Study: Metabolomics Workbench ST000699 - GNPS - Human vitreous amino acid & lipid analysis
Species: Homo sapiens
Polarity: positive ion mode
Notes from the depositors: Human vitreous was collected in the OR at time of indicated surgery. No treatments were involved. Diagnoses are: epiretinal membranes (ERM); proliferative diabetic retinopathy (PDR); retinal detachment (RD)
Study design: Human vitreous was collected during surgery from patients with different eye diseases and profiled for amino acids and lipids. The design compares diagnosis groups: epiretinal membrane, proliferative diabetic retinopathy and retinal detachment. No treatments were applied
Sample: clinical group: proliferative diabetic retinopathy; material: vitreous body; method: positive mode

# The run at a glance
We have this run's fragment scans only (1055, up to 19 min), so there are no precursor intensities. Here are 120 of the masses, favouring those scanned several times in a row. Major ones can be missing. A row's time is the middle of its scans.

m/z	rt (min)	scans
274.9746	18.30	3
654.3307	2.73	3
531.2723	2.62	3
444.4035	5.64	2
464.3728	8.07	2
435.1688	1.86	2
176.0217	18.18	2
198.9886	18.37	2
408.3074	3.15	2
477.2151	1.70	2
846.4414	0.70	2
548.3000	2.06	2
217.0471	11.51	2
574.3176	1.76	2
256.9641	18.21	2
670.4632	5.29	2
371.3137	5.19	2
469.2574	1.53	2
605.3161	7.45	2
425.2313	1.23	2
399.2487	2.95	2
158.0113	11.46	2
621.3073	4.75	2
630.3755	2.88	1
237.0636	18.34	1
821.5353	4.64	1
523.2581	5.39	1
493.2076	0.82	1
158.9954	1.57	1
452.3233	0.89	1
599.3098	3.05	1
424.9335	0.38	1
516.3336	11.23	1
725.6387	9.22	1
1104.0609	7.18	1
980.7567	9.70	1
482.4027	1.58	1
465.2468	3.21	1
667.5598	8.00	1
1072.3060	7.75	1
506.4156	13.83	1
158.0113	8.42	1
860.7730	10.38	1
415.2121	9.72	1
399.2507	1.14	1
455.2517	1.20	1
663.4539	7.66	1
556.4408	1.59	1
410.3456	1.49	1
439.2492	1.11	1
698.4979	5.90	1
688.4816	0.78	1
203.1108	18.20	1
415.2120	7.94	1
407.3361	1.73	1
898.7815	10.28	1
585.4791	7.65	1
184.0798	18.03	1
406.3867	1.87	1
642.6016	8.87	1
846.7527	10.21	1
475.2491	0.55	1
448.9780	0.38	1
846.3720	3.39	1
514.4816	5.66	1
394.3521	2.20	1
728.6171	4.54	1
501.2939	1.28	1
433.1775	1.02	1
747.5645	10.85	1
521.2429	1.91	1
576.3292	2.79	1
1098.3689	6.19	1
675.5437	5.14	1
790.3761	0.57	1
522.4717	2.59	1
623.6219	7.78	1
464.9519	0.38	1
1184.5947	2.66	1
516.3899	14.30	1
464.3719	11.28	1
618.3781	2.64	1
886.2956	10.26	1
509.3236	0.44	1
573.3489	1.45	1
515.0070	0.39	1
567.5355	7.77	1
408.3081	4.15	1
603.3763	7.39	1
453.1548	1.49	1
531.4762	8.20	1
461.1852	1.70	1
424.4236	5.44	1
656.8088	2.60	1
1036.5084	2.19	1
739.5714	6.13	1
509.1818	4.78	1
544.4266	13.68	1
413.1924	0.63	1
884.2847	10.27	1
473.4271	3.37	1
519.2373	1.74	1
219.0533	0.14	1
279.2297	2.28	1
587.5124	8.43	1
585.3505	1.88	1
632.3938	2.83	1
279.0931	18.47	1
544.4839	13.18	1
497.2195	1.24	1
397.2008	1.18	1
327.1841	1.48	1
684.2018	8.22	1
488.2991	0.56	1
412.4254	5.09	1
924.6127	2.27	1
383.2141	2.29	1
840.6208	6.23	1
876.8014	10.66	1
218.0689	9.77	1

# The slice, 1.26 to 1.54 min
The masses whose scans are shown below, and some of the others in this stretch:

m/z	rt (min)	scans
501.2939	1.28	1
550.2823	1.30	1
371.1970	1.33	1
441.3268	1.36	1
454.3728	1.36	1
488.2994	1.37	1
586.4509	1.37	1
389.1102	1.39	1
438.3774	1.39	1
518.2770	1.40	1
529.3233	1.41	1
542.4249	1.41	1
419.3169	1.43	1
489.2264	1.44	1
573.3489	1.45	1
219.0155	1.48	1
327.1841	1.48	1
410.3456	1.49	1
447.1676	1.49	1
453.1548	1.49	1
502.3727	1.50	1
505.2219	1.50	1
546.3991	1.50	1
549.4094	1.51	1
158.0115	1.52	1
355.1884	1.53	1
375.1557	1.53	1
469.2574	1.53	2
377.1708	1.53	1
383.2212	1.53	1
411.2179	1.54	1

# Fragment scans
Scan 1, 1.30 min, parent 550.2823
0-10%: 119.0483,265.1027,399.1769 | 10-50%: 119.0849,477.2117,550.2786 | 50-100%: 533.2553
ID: Mass differences fit NH3 to 533.2553. Tentative composition C32H40NO7+.

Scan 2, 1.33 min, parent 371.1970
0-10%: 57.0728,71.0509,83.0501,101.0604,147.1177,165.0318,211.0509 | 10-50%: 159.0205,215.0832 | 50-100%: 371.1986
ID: Small ions: 147.1177 C11H15+, 83.0501 C5H7O+. Ranked ion formulas (unconfirmed): C19H32O5P+, score 0.16. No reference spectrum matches.

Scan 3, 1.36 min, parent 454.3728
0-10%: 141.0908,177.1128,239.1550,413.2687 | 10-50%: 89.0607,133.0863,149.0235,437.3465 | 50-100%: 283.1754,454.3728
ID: Mass differences fit NH3 to 437.3465. [M+NH4]+ of C23H48O7; a weak lead is CCCCCCCCCCCOCCOCCOCCOCCOCCOCCO or something close to it.
Possible structures for C23H48O7 [M+NH4]+ (probability): CCCCCCCCCCCOCCOCCOCCOCCOCCOCCO (39%); CCCCCCCCCC(C)OCCOCCOCCOCCOCCOCCO (in silico) (3%); something else (58%)

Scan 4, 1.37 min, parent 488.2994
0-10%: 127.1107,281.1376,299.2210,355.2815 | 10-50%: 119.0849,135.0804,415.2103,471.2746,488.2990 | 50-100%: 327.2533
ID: Mass differences fit NH3 to 471.2746. No formula scored well. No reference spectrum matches.

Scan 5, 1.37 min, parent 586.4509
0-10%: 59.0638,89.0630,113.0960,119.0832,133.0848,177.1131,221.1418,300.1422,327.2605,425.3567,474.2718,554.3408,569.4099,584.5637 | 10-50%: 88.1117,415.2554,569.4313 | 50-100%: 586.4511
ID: Composition C29H64NO10+; not identified further. Class: Organooxygen compounds. A better scan would help confirm this.

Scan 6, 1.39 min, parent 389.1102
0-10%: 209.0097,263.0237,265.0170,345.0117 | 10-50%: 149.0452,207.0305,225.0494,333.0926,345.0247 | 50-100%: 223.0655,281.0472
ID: Reads as siloxane background ion.

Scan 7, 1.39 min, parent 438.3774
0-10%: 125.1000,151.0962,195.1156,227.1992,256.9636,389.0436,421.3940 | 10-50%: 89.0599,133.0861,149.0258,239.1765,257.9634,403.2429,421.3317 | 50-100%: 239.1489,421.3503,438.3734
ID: Likely formula C23H48O6 ([M+NH4]+, ion C23H52NO6+).
Possible structures for C23H48O6 [M+NH4]+ (probability): 2-[2-[2-[2-(2-tridecoxyethoxy)ethoxy]ethoxy]ethoxy]ethanol, CCCCCCCCCCCCCOCCOCCOCCOCCOCCO (20%); CCCCCCCCCCCC(C)OCCOCCOCCOCCOCCO (in silico) (8%); CC(C)CC(C)CCCC(C)CCOCCOCCOCCOCCOCCO (3%); something else (69%)

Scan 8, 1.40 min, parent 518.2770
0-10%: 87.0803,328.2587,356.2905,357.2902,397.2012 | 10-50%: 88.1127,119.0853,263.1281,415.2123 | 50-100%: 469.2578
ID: Small ions: 119.0853 C9H11+, 88.1127 C5H14N+. No formula scored well. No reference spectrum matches.

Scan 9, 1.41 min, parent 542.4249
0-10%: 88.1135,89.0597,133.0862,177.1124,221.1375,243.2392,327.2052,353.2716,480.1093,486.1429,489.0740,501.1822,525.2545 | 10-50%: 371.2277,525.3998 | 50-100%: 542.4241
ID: Mass differences fit NH3 to 525.3998. Tentative composition C27H60NO9+.
Possible structures for C27H56O9 [M+NH4]+ (probability): CCCCCCCCCCCOCCOCCOCCOCCOCCOCCOCCOCCO (20%); CCCCCCCCCC(C)OCCOCCOCCOCCOCCOCCOCCOCCO (in silico) (6%); something else (74%)

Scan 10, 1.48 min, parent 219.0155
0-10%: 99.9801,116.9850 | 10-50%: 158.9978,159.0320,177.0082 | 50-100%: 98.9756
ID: Reads as calcium adduct ion (CaC4H9N3O5+).

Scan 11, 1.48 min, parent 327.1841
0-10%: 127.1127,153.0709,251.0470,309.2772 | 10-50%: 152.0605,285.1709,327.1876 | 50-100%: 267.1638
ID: Reads as metal adduct ion.

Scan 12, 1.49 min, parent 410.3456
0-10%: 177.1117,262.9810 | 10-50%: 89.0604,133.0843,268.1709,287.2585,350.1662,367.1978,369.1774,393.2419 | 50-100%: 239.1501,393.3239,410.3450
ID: Likely formula C21H44O6 ([M+NH4]+, ion C21H48NO6+). A better scan would help confirm this.
Possible structures for C21H44O6 [M+NH4]+ (probability): 2-[2-[2-[2-(2-undecoxyethoxy)ethoxy]ethoxy]ethoxy]ethanol, CCCCCCCCCCCOCCOCCOCCOCCOCCO (25%); CCCCCCCC(C)CCOCCOCCOCCOCCOCCO (4%); CCCCCCCCCC(C)OCCOCCOCCOCCOCCO (4%); CCCCCCCCC(C)COCCOCCOCCOCCOCCO (3%); something else (64%)

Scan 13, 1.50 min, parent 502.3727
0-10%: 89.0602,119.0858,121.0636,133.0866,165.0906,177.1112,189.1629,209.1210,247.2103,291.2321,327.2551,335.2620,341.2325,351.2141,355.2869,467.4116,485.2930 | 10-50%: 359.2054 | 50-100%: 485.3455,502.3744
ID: Mass differences fit NH3 to 485.3455. Likely formula C27H48O7 ([M+NH4]+, ion C27H52NO7+).
Possible structures for C27H48O7 [M+NH4]+ (probability): CCCCCCC(C)(C)c1ccc(OCCOCCOCCOCCOCCOCCO)cc1 (13%); CCCCCCCCCc1ccc(OCCOCCOCCOCCOCCOCCO)cc1 (12%); something else (75%)

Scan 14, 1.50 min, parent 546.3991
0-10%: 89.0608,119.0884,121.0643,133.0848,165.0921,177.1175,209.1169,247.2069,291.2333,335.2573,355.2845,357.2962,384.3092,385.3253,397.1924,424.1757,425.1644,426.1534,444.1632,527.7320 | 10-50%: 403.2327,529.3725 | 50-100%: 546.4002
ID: Mass differences fit NH3 to 529.3725. Tentative composition C29H56NO8+.
Possible structures for C29H52O8 [M+NH4]+ (probability): CCCCCCCCCc1ccc(OCCOCCOCCOCCOCCOCCOCCO)cc1 (22%); something else (78%)

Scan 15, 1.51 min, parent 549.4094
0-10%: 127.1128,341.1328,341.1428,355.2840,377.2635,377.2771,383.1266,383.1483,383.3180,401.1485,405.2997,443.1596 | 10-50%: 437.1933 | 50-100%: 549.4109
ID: Tentative composition C31H58NaO6+. A better scan would help confirm this.

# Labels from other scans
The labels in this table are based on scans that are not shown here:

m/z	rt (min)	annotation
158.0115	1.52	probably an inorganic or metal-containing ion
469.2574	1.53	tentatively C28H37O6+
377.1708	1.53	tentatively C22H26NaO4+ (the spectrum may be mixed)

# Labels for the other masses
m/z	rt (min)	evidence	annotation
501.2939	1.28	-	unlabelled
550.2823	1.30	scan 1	tentatively C32H40NO7+
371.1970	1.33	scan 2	unlabelled
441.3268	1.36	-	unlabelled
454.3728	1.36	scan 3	tentatively CCCCCCCCCCCOCCOCCOCCOCCOCCOCCO or an isomer, C23H48O7 [M+NH4]+, usually a lab contaminant
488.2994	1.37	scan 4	unlabelled
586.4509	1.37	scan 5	probably C29H64NO10+
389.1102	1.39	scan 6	probably a siloxane background ion
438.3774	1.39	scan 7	probably C23H48O6 [M+NH4]+, in a PEG-type series, so probably a contaminant
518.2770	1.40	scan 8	unlabelled
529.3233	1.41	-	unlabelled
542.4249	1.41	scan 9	tentatively C27H60NO9+
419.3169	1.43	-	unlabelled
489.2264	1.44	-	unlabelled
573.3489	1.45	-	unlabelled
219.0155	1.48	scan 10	probably a calcium adduct ion
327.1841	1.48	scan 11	probably a metal adduct ion
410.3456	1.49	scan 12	probably C21H44O6 [M+NH4]+
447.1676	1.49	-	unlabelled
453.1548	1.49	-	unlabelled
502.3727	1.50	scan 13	probably C27H48O7 [M+NH4]+, in a PEG-type series, so probably a contaminant
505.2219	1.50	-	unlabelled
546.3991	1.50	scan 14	tentatively C29H56NO8+, in a PEG-type series, so probably a contaminant
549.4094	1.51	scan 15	tentatively C31H58NaO6+
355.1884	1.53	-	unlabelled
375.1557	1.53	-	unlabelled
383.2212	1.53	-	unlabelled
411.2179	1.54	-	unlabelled